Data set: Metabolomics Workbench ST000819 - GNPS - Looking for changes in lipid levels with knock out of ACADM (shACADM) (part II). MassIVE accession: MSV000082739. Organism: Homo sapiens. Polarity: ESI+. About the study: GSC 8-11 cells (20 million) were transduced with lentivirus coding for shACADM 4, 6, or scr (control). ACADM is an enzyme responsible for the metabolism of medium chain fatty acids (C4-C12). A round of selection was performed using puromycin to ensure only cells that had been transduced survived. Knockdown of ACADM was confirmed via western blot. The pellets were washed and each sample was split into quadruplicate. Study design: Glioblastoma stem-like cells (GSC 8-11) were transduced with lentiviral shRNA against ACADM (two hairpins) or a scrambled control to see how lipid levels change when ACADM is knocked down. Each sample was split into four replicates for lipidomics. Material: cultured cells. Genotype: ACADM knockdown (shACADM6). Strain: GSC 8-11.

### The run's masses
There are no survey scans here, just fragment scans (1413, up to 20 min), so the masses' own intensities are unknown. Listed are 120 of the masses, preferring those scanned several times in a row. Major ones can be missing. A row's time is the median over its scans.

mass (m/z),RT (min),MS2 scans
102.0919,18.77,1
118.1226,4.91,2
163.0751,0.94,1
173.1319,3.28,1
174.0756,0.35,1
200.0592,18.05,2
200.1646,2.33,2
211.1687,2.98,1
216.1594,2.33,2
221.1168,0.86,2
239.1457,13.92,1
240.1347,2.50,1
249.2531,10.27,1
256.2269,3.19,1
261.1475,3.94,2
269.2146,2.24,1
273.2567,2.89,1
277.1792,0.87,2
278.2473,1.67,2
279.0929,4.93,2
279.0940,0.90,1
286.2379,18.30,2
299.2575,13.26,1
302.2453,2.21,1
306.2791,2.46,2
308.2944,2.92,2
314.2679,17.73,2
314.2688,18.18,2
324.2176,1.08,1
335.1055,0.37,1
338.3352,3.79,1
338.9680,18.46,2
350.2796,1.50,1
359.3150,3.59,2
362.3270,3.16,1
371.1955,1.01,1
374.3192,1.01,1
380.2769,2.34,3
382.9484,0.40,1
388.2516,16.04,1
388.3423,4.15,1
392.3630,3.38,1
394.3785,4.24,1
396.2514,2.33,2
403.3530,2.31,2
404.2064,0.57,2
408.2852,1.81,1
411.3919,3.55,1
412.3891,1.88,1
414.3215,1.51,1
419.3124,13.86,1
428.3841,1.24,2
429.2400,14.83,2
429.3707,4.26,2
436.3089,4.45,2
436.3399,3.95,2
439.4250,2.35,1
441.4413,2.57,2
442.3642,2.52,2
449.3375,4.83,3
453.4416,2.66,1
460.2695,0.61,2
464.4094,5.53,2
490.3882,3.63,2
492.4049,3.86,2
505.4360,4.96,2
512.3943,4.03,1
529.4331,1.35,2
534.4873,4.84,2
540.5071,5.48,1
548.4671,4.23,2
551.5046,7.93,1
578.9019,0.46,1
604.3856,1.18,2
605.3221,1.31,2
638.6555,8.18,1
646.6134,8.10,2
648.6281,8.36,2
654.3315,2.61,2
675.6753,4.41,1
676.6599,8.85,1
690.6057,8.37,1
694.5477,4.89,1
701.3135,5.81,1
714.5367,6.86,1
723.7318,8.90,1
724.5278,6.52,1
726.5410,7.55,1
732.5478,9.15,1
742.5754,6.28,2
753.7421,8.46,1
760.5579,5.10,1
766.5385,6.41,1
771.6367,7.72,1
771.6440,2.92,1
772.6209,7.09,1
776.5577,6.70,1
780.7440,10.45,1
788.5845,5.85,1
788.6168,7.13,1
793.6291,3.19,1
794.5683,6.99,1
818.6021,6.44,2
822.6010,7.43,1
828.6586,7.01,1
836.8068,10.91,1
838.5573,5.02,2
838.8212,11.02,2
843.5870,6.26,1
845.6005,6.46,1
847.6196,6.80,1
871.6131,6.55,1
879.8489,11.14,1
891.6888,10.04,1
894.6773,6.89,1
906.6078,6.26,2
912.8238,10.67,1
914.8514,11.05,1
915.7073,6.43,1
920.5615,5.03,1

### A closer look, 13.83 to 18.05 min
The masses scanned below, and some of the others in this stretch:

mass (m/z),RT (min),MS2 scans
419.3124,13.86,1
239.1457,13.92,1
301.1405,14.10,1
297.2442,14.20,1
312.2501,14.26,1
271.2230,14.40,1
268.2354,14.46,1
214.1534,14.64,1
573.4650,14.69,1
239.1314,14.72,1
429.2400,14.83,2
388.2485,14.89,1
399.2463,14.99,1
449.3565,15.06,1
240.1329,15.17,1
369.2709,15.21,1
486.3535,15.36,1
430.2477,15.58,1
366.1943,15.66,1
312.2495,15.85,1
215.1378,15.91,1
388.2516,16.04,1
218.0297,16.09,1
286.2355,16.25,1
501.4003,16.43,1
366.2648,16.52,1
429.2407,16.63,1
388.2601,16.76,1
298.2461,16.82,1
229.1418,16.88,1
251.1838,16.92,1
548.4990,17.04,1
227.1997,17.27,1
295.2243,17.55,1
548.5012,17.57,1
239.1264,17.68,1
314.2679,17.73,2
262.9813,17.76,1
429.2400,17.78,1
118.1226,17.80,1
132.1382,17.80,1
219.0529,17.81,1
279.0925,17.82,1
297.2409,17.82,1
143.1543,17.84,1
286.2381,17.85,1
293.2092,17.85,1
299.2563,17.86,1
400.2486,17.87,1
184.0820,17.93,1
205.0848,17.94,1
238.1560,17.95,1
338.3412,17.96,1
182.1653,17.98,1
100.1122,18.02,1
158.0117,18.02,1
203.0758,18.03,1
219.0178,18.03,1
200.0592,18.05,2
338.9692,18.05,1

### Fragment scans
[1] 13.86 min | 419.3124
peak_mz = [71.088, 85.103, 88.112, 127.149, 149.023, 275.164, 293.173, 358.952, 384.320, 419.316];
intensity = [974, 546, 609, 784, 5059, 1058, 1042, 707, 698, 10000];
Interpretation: Small ions: 127.149 C9H19+, 88.112 C5H14N+. No formula scored well. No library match.

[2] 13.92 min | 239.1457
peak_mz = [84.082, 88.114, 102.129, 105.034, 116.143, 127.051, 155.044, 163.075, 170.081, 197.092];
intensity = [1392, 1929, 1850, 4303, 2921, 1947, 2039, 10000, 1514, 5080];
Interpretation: No formula scored well. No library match.

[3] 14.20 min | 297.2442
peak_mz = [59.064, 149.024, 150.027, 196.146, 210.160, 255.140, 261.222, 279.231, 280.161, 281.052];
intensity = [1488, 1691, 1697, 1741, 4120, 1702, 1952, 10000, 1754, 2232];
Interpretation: Mass differences fit 2 H2O to 261.222. No formula scored well. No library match.

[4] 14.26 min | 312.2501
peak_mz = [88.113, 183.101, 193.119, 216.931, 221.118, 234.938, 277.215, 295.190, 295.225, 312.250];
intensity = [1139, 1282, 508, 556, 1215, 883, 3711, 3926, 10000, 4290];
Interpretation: Mass differences fit NH3 to 295.225. Small ions: 88.113 C5H14N+. No formula scored well. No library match.

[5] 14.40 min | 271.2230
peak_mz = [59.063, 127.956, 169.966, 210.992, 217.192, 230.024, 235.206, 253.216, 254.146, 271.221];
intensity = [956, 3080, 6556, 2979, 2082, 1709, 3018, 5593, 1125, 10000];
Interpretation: Mass differences fit 3 H2O to 217.192. No formula scored well. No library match.

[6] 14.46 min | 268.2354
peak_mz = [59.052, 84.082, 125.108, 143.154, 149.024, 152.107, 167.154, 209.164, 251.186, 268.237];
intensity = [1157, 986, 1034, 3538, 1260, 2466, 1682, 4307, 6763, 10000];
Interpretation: Small ions: 143.154 C8H19N2+. No formula scored well. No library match.

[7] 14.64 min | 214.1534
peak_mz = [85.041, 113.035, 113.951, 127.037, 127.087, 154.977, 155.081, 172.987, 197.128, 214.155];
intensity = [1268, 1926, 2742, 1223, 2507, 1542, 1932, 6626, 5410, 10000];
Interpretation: Mass differences fit NH3 to 197.128, C3H9N to 155.081. Ion C10H20N3O2+, likely [M+H]+ of C10H19N3O2; structure open. Estimated probability 0.82.

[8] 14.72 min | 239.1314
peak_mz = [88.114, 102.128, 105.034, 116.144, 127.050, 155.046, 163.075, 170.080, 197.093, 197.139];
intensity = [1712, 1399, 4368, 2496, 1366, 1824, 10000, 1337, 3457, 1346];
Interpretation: No formula scored well. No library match.

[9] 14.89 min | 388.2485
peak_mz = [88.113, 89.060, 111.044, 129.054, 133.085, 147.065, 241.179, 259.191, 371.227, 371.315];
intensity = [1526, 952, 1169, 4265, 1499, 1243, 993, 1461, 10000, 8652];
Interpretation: Small ions: 111.044 C6H7O2+, 89.060 C4H9O2+. No formula scored well. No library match.

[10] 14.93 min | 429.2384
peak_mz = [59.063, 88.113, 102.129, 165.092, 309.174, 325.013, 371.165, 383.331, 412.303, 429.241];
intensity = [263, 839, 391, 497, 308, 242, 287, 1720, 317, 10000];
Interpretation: Small ions: 165.092 C10H13O2+, 102.129 C6H16N+. No formula scored well. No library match.

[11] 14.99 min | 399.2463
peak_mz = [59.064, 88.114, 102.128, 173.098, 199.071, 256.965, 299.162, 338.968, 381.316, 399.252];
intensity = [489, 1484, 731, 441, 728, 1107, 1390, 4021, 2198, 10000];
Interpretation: Small ions: 102.128 C6H16N+. No formula scored well. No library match.

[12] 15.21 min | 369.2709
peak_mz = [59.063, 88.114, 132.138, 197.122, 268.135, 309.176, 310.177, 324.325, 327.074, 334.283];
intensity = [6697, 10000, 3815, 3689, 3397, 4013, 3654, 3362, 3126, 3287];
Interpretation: Small ions: 132.138 C7H18NO+. No formula scored well. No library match.

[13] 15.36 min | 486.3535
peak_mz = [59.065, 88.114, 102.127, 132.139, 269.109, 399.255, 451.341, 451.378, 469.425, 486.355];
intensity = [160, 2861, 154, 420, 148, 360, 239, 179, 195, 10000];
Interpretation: Small ions: 132.139 C7H18NO+, 102.127 C6H16N+. No formula scored well. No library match.

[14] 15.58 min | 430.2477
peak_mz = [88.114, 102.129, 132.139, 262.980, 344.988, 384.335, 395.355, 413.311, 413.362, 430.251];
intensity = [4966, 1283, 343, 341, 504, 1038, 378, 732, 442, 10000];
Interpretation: Small ions: 132.139 C7H18NO+, 102.129 C6H16N+. No formula scored well. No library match.

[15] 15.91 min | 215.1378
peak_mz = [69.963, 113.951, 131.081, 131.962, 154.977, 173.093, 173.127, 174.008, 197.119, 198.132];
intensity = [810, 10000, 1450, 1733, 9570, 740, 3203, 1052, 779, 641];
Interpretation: Mass differences fit C2H2O to 173.127. Small ions: 131.081 C5H11N2O2+. No formula scored well. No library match.

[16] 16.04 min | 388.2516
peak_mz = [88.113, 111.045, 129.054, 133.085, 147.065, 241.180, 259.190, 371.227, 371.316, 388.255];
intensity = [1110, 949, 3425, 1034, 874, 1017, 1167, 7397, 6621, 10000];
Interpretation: Small ions: 111.045 C6H7O2+, 88.113 C5H14N+. No formula scored well. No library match.

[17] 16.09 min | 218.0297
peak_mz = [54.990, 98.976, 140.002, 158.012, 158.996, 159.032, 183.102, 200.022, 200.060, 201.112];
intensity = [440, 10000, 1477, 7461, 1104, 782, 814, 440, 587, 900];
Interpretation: Reads as calcium adduct ion (CaC6H12NO5+). Estimated probability 0.62.

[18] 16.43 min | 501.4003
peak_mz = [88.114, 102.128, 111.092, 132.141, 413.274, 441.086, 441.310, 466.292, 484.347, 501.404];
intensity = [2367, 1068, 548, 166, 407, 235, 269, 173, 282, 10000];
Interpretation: Small ions: 111.092 C6H11N2+, 102.128 C6H16N+. No formula scored well. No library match.

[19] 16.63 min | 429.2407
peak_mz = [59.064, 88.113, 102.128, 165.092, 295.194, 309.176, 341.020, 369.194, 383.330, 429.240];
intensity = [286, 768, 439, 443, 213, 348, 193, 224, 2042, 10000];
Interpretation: Small ions: 102.128 C6H16N+. No formula scored well. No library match.

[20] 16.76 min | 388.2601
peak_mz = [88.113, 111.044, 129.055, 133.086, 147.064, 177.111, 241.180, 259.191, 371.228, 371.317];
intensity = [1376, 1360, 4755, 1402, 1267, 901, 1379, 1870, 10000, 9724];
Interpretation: Small ions: 133.086 C6H13O3+, 129.055 C6H9O3+, 111.044 C6H7O2+. No formula scored well. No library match.

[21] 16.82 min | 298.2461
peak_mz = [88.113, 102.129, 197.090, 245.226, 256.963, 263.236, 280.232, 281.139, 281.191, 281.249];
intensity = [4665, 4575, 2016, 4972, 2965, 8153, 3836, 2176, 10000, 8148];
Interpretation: No formula scored well. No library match.

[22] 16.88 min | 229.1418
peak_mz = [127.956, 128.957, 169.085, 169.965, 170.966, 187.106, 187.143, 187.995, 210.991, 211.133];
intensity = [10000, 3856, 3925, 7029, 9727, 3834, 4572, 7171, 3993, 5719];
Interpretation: Ion formula probably C12H21O4+. This spectrum alone may not be enough to confirm it.

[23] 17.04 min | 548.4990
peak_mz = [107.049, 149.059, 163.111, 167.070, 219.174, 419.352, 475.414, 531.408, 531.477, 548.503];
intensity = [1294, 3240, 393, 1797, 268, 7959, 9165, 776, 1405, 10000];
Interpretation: Fragments: 531.477 C35H63O3+, 475.414 C31H55O3+, 419.352 C27H47O3+, 167.070 C9H11O3+, 149.059 C9H9O2+, 107.049 C7H7O+. Likely Irganox 1076, CCCCCCCCCCCCCCCCCCOC(=O)CCc1cc(C(C)(C)C)c(O)c(C(C)(C)C)c1 or a close isomer (C35H62O3, [M+NH4]+). Estimated probability 0.87. Class: Fatty Acyls.
Possible structures for C35H62O3 [M+NH4]+ (probability): Irganox 1076, CCCCCCCCCCCCCCCCCCOC(=O)CCc1cc(C(C)(C)C)c(O)c(C(C)(C)C)c1 (39%) | octadecyl 3-(2,3-ditert-butyl-4-hydroxyphenyl)propanoate, CCCCCCCCCCCCCCCCCCOC(=O)CCc1ccc(O)c(C(C)(C)C)c1C(C)(C)C (3%) | something else (58%)

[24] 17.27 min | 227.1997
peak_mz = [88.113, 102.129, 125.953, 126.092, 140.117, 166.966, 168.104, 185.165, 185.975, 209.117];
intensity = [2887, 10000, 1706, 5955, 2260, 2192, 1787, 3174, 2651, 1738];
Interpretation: Ion formula probably C14H27O2+. This spectrum alone may not be enough to confirm it.

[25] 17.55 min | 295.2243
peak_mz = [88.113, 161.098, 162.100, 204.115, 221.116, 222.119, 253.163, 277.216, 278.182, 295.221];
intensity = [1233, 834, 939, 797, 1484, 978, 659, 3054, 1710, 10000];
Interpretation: Small ions: 88.113 C5H14N+. No formula scored well. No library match.

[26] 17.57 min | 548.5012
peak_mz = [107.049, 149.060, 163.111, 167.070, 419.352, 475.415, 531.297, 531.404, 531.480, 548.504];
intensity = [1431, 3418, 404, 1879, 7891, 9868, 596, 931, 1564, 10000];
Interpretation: Likely Irganox 1076, CCCCCCCCCCCCCCCCCCOC(=O)CCc1cc(C(C)(C)C)c(O)c(C(C)(C)C)c1 or a close isomer (C35H62O3, [M+NH4]+). Estimated probability 0.87. Class: Fatty Acyls.
Possible structures for C35H62O3 [M+NH4]+ (probability): Irganox 1076, CCCCCCCCCCCCCCCCCCOC(=O)CCc1cc(C(C)(C)C)c(O)c(C(C)(C)C)c1 (38%) | octadecyl 3-(2,3-ditert-butyl-4-hydroxyphenyl)propanoate, CCCCCCCCCCCCCCCCCCOC(=O)CCc1ccc(O)c(C(C)(C)C)c1C(C)(C)C (3%) | something else (59%)

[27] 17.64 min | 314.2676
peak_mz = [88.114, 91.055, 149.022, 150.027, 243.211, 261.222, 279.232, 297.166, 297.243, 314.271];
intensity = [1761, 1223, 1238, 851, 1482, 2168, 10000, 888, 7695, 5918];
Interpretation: Mass differences fit NH3 to 297.243, H2O + NH3 to 279.232. Assigned ions: 297.243 C18H33O3+, 279.232 C18H31O2+, 261.222 C18H29O+, 243.211 C18H27+, 91.055 C7H7+. Ion C18H36NO3+, likely [M+NH4]+ of C18H32O3; structure open. Estimated probability 0.85.

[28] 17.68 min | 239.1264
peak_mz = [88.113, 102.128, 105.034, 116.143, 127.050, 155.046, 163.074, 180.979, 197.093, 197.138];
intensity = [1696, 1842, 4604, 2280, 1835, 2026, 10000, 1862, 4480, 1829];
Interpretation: Small ions: 102.128 C6H16N+, 88.113 C5H14N+. No formula scored well. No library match.

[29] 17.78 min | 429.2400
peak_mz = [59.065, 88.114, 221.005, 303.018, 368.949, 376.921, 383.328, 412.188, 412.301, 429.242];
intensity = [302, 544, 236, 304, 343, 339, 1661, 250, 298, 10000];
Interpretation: No formula scored well. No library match.

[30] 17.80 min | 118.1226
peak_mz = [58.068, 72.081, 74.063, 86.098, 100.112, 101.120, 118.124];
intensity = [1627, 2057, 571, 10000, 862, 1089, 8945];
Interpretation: Mass differences fit C2H6O to 72.081. Ion formula probably C6H16NO+. This spectrum alone may not be enough to confirm it.

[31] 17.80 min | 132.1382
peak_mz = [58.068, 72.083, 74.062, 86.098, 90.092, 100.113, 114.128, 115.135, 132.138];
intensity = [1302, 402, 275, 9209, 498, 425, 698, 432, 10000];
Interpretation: Ion formula probably C7H18NO+. This spectrum alone may not be enough to confirm it. Some main peaks are unassigned, so the spectrum may be mixed.

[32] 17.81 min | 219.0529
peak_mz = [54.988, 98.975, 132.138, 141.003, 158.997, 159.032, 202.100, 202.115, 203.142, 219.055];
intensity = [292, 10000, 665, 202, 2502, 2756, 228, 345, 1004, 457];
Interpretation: Likely metal adduct ion. Estimated probability 0.60.

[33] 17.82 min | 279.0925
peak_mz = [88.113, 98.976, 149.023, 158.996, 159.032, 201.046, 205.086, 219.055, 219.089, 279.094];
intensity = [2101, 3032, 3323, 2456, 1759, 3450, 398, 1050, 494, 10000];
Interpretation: Mass differences fit C6H6 to 201.046. Triphenylphosphine oxide, O=P(c1ccccc1)(c1ccccc1)c1ccccc1 or a close isomer (C18H15OP, [M+H]+). Some main peaks are unassigned, so the spectrum may be mixed.

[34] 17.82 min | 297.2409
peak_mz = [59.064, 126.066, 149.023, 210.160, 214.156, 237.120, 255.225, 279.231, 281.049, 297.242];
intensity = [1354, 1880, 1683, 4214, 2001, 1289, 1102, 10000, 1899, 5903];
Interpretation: Mass differences fit H2O to 279.231. Composition C18H33O3+; not identified further. This scan alone may not settle the call.

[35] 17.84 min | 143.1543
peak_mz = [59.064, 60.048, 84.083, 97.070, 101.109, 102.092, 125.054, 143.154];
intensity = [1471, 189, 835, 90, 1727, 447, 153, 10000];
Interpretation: Mass differences fit C3H6 to 101.109. Ion formula probably C8H19N2+. This spectrum alone may not be enough to confirm it.

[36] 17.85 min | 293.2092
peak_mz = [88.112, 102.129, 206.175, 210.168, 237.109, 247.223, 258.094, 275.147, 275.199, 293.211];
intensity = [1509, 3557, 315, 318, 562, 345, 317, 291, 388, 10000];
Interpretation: Mass differences fit H2O to 275.199. Ion formula probably C18H29O3+. Possibly formed in the source.

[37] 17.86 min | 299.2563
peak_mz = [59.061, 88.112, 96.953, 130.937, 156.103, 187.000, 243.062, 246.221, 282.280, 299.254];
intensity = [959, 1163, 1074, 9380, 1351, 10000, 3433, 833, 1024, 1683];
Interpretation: Small ions: 88.112 C5H14N+, 59.061 C2H7N2+. No formula scored well. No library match.

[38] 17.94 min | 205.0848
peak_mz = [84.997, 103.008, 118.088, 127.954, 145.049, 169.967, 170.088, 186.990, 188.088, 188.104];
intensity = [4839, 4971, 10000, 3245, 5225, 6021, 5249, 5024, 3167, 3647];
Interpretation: No formula scored well. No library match.

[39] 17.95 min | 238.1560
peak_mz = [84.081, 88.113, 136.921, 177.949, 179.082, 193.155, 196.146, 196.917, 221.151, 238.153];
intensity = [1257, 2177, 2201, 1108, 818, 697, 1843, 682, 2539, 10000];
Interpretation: Mass differences fit C2H2O to 196.146, C3H9N to 179.082. Small ions: 84.081 C5H10N+. Commonly read as 84.081 (lysine or pipecolate immonium), though other structures fit. No formula scored well. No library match.

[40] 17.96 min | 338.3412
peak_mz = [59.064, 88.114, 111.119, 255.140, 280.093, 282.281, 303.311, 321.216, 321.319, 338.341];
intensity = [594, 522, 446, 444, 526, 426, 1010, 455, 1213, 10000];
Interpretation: Ion formula probably C22H44NO+.

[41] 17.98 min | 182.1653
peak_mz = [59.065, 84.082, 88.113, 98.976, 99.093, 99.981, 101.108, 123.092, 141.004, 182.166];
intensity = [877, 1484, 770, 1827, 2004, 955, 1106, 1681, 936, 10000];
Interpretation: Mass differences fit C3H9N to 123.092. Ion formula probably C10H20N3+.

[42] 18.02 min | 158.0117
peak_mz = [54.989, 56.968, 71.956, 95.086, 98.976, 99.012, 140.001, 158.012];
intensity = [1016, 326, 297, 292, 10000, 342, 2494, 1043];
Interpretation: Likely inorganic or metal-containing ion. Estimated probability 0.80.

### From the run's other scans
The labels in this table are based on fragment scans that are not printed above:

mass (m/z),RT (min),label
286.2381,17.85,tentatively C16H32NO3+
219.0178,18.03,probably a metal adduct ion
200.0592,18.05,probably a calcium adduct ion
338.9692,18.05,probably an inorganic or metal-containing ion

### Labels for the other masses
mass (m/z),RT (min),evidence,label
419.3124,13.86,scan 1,no label
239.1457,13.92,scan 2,no label
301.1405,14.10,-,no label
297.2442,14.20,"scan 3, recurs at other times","no label (perhaps background, or a peak's tail)"
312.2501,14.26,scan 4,no label
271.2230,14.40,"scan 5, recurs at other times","no label (perhaps background, or a peak's tail)"
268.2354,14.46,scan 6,no label
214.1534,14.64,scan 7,probably C10H19N3O2 [M+H]+
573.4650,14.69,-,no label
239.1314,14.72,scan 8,no label
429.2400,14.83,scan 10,no label
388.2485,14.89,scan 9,no label
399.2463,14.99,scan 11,no label
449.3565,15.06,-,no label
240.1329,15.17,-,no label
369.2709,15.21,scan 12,no label
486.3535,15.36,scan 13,no label
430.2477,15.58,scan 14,no label
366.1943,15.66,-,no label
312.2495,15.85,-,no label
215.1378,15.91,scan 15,no label
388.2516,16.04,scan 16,no label
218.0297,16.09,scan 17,probably a calcium adduct ion
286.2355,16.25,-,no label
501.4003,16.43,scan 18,no label
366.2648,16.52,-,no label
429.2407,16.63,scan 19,no label
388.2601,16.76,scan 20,no label
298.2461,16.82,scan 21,no label
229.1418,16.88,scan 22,tentatively C12H21O4+
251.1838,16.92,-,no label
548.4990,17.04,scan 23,"likely Irganox 1076 or an isomer, C35H62O3 [M+NH4]+, usually a lab contaminant"
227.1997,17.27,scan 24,tentatively C14H27O2+
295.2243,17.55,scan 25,no label
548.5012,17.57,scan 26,"likely Irganox 1076 or an isomer, C35H62O3 [M+NH4]+, usually a lab contaminant"
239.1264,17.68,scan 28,no label
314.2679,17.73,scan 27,probably C18H32O3 [M+NH4]+
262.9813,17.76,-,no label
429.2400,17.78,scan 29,no label
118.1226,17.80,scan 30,tentatively C6H16NO+
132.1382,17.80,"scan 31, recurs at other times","tentatively C7H18NO+ (the spectrum may be mixed) (perhaps background, or a peak's tail)"
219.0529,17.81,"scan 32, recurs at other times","probably a metal adduct ion (perhaps background, or a peak's tail)"
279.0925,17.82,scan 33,"likely Triphenylphosphine oxide or an isomer, C18H15OP [M+H]+ (the spectrum may be mixed), usually a lab contaminant"
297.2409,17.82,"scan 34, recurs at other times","probably C18H33O3+ (perhaps background, or a peak's tail)"
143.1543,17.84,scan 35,tentatively C8H19N2+
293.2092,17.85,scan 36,tentatively C18H29O3+
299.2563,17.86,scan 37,no label
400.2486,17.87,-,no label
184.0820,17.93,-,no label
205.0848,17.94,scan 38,no label
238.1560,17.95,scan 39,no label
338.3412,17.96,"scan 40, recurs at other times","tentatively C22H44NO+ (perhaps background, or a peak's tail)"
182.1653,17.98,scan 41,tentatively C10H20N3+
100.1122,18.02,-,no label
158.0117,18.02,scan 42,probably an inorganic or metal-containing ion
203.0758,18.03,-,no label